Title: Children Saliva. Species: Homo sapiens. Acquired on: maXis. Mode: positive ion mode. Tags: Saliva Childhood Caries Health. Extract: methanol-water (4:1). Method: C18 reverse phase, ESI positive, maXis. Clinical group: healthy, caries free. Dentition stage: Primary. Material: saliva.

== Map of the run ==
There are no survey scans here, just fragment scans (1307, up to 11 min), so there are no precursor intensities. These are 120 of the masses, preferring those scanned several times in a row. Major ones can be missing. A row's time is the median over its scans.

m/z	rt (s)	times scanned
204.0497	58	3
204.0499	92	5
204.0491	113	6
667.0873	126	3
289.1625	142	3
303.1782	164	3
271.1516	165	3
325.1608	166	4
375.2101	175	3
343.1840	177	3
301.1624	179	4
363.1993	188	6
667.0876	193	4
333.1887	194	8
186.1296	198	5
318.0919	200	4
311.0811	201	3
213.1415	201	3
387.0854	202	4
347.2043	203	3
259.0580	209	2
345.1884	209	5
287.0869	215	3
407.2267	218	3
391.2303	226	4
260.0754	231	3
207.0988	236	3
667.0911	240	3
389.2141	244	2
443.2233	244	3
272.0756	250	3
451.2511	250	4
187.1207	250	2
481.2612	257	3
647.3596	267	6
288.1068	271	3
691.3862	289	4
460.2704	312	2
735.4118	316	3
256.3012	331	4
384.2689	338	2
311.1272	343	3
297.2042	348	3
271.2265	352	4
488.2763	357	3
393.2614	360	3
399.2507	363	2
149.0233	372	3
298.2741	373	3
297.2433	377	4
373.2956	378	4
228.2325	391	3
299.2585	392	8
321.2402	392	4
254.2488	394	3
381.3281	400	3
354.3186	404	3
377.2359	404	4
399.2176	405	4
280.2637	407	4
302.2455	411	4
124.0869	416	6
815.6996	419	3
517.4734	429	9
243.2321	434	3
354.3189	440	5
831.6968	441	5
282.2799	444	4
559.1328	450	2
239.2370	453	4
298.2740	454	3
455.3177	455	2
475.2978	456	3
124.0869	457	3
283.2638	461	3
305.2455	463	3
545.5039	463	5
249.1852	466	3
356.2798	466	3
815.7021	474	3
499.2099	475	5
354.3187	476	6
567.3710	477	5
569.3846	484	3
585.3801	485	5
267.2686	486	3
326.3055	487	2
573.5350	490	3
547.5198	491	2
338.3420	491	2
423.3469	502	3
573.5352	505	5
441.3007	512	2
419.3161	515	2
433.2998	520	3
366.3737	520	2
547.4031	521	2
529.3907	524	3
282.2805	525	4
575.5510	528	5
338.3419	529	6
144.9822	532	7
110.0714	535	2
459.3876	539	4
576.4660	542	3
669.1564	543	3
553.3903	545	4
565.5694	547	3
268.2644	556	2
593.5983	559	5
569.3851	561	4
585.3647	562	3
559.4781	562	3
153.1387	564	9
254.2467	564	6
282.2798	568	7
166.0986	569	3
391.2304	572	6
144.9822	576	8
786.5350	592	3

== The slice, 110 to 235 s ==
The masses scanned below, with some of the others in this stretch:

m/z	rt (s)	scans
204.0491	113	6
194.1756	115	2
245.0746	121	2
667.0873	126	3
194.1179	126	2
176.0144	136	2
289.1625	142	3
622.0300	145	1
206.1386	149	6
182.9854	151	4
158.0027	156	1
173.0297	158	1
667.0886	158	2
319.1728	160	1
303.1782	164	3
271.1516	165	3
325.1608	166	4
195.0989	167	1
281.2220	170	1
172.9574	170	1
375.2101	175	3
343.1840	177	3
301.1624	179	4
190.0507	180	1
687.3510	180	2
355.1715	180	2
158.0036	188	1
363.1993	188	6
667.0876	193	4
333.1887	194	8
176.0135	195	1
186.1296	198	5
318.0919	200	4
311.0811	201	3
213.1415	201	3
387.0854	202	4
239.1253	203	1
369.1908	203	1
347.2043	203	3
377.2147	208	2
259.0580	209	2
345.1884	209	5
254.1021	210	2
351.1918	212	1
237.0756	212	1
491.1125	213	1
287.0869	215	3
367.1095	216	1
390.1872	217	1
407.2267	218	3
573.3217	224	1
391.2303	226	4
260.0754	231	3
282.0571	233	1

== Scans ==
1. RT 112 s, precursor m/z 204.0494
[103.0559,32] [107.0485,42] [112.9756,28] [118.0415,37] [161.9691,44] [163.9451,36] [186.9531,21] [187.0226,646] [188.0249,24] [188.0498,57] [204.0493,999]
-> The ion is C8H11FNO2S+. Class: Benzene and substituted derivatives.
Fragment ions: m/z 204.0493 C8H11FNO2S+ precursor; m/z 187.0226 C8H8FO2S+ (loss of NH3); m/z 107.0485 C7H7O+ (loss of CH4FNOS); m/z 103.0559 C5H8FO+

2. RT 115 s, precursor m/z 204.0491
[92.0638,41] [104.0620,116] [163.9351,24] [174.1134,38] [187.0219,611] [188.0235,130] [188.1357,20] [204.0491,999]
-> The ion is C8H11FNO2S+. Class: Benzene and substituted derivatives.
Fragment ions: m/z 204.0491 C8H11FNO2S+ precursor; m/z 187.0219 C8H8FO2S+ (loss of NH3); m/z 104.0620 C8H8+•

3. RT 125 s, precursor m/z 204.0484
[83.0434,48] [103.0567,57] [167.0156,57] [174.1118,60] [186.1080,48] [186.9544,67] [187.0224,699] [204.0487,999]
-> The ion is C8H11FNO2S+. Class: Benzene and substituted derivatives.
Fragment ions: m/z 204.0487 C8H11FNO2S+ precursor; m/z 187.0224 C8H8FO2S+ (loss of NH3); m/z 103.0567 C5H11S+

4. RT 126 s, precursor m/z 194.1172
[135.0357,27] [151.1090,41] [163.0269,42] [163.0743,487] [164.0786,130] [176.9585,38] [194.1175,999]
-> The ion is C11H16NO2+.
Fragment ions: m/z 194.1175 C11H16NO2+ precursor; m/z 163.0743 C10H11O2+ (loss of CH5N)

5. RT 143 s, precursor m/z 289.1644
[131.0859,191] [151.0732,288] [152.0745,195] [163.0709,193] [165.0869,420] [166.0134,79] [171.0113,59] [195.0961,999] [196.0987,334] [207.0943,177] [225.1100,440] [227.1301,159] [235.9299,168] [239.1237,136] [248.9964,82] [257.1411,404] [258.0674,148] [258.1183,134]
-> [M+H]+ of C10H20N6O4; best candidate, uncertain: COCN(CO)c1nc(N)nc(N(COC)COC)n1. This scan alone may not settle the call.
Fragment ions: m/z 258.1183 C9H16N5O4+ (loss of CH5N); m/z 239.1237 C9H15N6O2+; m/z 225.1100 C8H13N6O2+; m/z 165.0869 C5H13N2O4+; m/z 163.0709 C5H11N2O4+
Chance of each structure for C10H20N6O4 [M+H]+: COCN(CO)c1nc(N)nc(N(COC)COC)n1 (65%); other (35%)

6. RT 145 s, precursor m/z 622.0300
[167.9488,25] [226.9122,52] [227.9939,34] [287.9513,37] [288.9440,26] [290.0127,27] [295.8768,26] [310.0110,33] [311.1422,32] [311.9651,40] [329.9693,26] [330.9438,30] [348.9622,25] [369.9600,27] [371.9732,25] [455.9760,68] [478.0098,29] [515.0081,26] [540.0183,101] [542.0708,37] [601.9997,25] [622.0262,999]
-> Losses from the precursor: SO3 to 542.0708.

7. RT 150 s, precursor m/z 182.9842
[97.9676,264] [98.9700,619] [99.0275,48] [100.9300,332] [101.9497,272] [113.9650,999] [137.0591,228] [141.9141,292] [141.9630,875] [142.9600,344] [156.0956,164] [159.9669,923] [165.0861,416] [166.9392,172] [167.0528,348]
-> Reads as inorganic or metal-containing ion. This scan alone may not settle the call.

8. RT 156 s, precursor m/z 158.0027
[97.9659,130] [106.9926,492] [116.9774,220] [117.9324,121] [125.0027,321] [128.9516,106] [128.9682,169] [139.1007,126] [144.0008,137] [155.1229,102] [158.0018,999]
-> Reads as inorganic or metal-containing ion. This scan alone may not settle the call.

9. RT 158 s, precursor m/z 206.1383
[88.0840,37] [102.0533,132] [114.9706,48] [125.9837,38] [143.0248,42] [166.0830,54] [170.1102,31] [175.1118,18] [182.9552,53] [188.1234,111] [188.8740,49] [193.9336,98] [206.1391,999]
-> Best ion formula, uncertain: C9H20NO4+.

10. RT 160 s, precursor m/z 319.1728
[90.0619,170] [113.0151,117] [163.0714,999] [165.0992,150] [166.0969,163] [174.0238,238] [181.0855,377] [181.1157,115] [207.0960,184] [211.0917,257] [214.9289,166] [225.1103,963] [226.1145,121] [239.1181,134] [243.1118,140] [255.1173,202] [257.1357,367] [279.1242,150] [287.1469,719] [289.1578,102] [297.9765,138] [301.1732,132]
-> Best ion formula, uncertain: C11H23N6O5+.
Fragment ions: m/z 287.1469 C10H19N6O4+ (loss of CH4O); m/z 257.1357 C9H17N6O3+ (loss of C2H6O2); m/z 225.1103 C8H13N6O2+; m/z 166.0969 C8H12N3O+; m/z 163.0714 C5H11N2O4+
Chance of each structure for C11H22N6O5 [M+H]+: COCN(CO)c1nc(NCO)nc(N(COC)COC)n1 (10%); COCNc1nc(N(CO)COC)nc(N(CO)COC)n1 (6%); COCN(CO)c1nc(N(C)CO)nc(N(COC)OC)n1 (4%); other (80%)

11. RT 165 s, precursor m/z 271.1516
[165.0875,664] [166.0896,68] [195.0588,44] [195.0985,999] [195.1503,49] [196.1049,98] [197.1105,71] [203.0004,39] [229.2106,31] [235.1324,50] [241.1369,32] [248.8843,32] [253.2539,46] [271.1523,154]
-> Best ion formula, uncertain: C10H19N6O3+. This ion alone may not settle the call.
Fragment ions: m/z 271.1523 C10H19N6O3+ precursor; m/z 195.0985 C7H11N6O+ (loss of C3H8O2); m/z 165.0875 C6H9N6+

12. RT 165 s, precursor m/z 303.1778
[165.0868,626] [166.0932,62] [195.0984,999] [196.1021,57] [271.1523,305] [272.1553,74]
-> The ion is C11H23N6O4+.

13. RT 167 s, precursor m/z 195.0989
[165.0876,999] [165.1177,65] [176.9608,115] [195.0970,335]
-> Best ion formula, uncertain: C9H16NaO3+. This scan alone may not settle the call.
Fragment ions: m/z 195.0970 C9H16NaO3+ precursor; m/z 165.0876 C8H14NaO2+ (loss of CH2O)

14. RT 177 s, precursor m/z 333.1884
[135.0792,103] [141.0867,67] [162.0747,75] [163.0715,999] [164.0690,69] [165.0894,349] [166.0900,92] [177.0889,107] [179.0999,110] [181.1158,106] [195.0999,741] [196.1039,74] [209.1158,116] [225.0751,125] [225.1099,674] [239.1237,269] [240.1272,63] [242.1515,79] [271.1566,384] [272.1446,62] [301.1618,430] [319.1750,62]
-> Likely formula C12H24N6O5 ([M+H]+, ion C12H25N6O5+).
Fragment ions: m/z 301.1618 C11H21N6O4+ (loss of CH4O); m/z 242.1515 C11H20N3O3+ (loss of CH5N3O2); m/z 239.1237 C9H15N6O2+; m/z 225.1099 C10H15N3O3+•; m/z 225.0751 C9H11N3O4+•; m/z 209.1158 C10H15N3O2+•; m/z 195.0999 C9H13N3O2+•; m/z 177.0889 C7H9N6+; m/z 135.0792 C7H9N3+•
Chance of each structure for C12H24N6O5 [M+H]+: COCN(COC)c1nc(NCO)nc(N(COC)COC)n1 (47%); COCNc1nc(N(CO)COC)nc(N(COC)COC)n1 (30%); other (23%)

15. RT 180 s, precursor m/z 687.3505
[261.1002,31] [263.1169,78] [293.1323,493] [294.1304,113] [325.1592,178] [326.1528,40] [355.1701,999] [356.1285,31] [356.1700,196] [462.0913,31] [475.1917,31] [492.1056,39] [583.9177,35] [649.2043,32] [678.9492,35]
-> Likely formula C12H24N6O5 ([2M+Na]+, ion C24H48N12NaO10+). This ion alone may not settle the call.

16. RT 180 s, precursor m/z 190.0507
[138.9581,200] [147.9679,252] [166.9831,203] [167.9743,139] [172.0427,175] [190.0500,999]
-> Best ion formula, uncertain: C10H8NO3+. This scan alone may not settle the call.

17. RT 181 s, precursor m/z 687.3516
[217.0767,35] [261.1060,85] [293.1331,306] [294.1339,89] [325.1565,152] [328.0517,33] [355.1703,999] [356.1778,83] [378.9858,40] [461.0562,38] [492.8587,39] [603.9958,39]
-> Likely formula C12H24N6O5 ([2M+Na]+, ion C24H48N12NaO10+). This ion alone may not settle the call.

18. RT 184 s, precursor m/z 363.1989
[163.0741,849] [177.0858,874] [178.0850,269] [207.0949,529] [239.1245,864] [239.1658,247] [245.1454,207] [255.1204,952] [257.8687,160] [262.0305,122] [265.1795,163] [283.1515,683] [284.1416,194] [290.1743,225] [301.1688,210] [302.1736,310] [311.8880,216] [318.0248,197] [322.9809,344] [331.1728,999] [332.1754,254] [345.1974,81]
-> Likely formula C13H26N6O6 ([M+H]+, ion C13H27N6O6+). Class: Organonitrogen compounds.
Fragment ions: m/z 331.1728 C12H23N6O5+ (loss of CH4O); m/z 283.1515 C11H19N6O3+; m/z 255.1204 C11H17N3O4+•; m/z 239.1245 C8H19N2O6+
Chance of each structure for C13H26N6O6 [M+H]+: COCN(CO)c1nc(N(CO)COC)nc(N(COC)COC)n1 (46%); COCN(COC)c1nc(N(CO)CO)nc(N(COC)COC)n1 (8%); COCN(CO)c1nc(N(COC)COC)nc(N(CO)C(C)O)n1 (4%); other (42%)

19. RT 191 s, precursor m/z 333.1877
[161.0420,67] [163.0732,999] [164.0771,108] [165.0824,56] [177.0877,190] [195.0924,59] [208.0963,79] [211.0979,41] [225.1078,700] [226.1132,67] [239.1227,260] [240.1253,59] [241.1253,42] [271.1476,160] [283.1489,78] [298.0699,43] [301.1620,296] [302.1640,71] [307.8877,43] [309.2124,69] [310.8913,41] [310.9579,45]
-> Likely formula C12H24N6O5 ([M+H]+, ion C12H25N6O5+).
Fragment ions: m/z 301.1620 C11H21N6O4+ (loss of CH4O); m/z 163.0732 C6H7N6+
Chance of each structure for C12H24N6O5 [M+H]+: COCN(COC)c1nc(NCO)nc(N(COC)COC)n1 (47%); COCNc1nc(N(CO)COC)nc(N(COC)COC)n1 (30%); other (23%)

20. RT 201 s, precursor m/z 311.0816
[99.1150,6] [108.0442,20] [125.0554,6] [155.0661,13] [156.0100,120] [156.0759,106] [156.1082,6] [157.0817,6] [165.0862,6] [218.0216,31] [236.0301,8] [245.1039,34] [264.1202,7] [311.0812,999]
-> Putatively Sulfadimethoxine (C12H14N4O4S, [M+H]+): COc1cc(NS(=O)(=O)c2ccc(N)cc2)nc(OC)n1. (Benzenoids > Benzene and substituted derivatives).
Fragment ions: m/z 311.0812 C12H15N4O4S+ precursor; m/z 245.1039 C12H13N4O2+ (loss of H2O2S); m/z 218.0216 C6H8N3O4S+ (loss of C6H7N); m/z 156.0759 C6H10N3O2+; m/z 156.0100 C4H4N4OS+•; m/z 108.0442 C6H6NO+

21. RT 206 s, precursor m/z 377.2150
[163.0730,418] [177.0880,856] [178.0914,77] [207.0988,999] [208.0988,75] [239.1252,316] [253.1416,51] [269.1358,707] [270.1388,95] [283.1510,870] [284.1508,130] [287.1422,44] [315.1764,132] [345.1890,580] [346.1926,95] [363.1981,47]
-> Level 3: C14H28N6O6 | [M+H]+ | COCN(CO)c1nc(N(COC)COC)nc(N(COC)COC)n1 or isomer.
Fragment ions: m/z 283.1510 C11H19N6O3+; m/z 269.1358 C12H19N3O4+•; m/z 239.1252 C8H19N2O6+; m/z 163.0730 C6H7N6+

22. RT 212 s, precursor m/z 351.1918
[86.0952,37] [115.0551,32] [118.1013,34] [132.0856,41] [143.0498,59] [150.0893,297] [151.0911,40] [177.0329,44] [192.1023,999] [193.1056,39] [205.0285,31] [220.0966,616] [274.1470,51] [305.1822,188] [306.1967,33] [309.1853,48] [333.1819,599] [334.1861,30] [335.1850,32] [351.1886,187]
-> Likely formula C18H26N2O5 ([M+H]+, ion C18H27N2O5+).
Fragment ions: m/z 351.1886 C18H27N2O5+ precursor; m/z 333.1819 C18H25N2O4+ (loss of H2O); m/z 220.0966 C12H14NO3+; m/z 192.1023 C11H14NO2+; m/z 143.0498 C10H7O+

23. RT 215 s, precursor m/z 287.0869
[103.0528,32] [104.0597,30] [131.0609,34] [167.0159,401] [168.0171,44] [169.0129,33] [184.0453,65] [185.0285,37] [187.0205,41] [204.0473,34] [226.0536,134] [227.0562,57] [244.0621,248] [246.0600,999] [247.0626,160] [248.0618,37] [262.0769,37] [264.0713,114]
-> The ion is C12H16FN2O3S+. This ion alone may not settle the call.
Fragment ions: m/z 246.0600 C10H13FNO3S+ (loss of C2H3N); m/z 226.0536 C10H12NO3S+ (loss of C2H4FN); m/z 187.0205 C11H7OS+; m/z 167.0159 C8H7O2S+

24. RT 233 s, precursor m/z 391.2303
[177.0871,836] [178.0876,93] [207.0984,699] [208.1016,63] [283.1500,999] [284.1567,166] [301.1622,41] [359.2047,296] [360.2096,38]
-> C15H30N6O6, seen as [M+H]+. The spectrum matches Hexa(methoxymethyl)melamine, COCN(COC)c1nc(N(COC)COC)nc(N(COC)COC)n1 (MSI level 2). (Organic nitrogen compounds > Organonitrogen compounds).
Fragment ions: m/z 359.2047 C14H27N6O5+ (loss of CH4O); m/z 301.1622 C11H21N6O4+ (loss of C4H10O2); m/z 284.1567 C8H22N5O6+

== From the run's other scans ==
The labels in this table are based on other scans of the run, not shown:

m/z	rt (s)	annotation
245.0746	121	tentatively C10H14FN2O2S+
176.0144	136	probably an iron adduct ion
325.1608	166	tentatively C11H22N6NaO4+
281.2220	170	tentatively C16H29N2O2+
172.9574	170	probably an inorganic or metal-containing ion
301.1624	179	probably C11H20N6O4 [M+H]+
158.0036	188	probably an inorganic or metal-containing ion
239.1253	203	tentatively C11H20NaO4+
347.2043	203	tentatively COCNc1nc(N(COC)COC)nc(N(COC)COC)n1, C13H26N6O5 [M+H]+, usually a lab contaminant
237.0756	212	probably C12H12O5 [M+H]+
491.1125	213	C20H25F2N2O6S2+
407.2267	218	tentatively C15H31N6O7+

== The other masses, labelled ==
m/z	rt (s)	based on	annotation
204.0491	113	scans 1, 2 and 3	C8H11FNO2S+
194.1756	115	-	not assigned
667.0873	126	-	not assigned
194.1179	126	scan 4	C11H16NO2+
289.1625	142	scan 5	tentatively COCN(CO)c1nc(N)nc(N(COC)COC)n1, C10H20N6O4 [M+H]+, usually a lab contaminant
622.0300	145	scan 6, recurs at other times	not assigned (perhaps background, or a peak's tail)
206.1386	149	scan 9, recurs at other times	tentatively C9H20NO4+ (perhaps background, or a peak's tail)
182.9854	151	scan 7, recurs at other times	probably an inorganic or metal-containing ion (perhaps background, or a peak's tail)
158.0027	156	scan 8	probably an inorganic or metal-containing ion
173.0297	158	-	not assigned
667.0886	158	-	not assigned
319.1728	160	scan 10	tentatively C11H23N6O5+
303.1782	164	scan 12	probably C11H23N6O4+
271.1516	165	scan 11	tentatively C10H19N6O3+
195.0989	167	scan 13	tentatively C9H16NaO3+
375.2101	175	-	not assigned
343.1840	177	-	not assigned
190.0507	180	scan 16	tentatively C10H8NO3+
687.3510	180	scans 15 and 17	probably C12H24N6O5 [2M+Na]+
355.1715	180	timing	probably [M+Na]+ of the molecule that gives 687.3510 (C12H24N6O5)
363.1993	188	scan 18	probably C13H26N6O6 [M+H]+
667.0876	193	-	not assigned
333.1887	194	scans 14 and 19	probably C12H24N6O5 [M+H]+
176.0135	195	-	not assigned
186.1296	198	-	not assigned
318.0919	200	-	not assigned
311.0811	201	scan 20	putatively Sulfadimethoxine, C12H14N4O4S [M+H]+, often an added standard
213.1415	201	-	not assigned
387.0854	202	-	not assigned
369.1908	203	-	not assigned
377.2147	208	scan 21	tentatively COCN(CO)c1nc(N(COC)COC)nc(N(COC)COC)n1 or an isomer, C14H28N6O6 [M+H]+, usually a lab contaminant
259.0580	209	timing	probably [M+Na]+ of the molecule that gives 237.0756 (C12H12O5)
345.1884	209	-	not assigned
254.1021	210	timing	probably [M+NH4]+ of the molecule that gives 237.0756 (C12H12O5)
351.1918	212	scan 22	probably C18H26N2O5 [M+H]+
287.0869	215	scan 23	probably C12H16FN2O3S+
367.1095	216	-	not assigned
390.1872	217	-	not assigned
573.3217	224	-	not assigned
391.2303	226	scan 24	putatively Hexa(methoxymethyl)melamine, C15H30N6O6 [M+H]+, usually a lab contaminant
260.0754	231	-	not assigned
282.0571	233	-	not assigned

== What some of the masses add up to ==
- At 180 s, 2 masses probably come from one molecule, C12H24N6O5: 687.3510 [2M+Na]+ and 355.1715 [M+Na]+.
- At 212 s, 3 masses probably come from one molecule, C12H12O5: 237.0756 [M+H]+, 259.0580 [M+Na]+ and 254.1021 [M+NH4]+.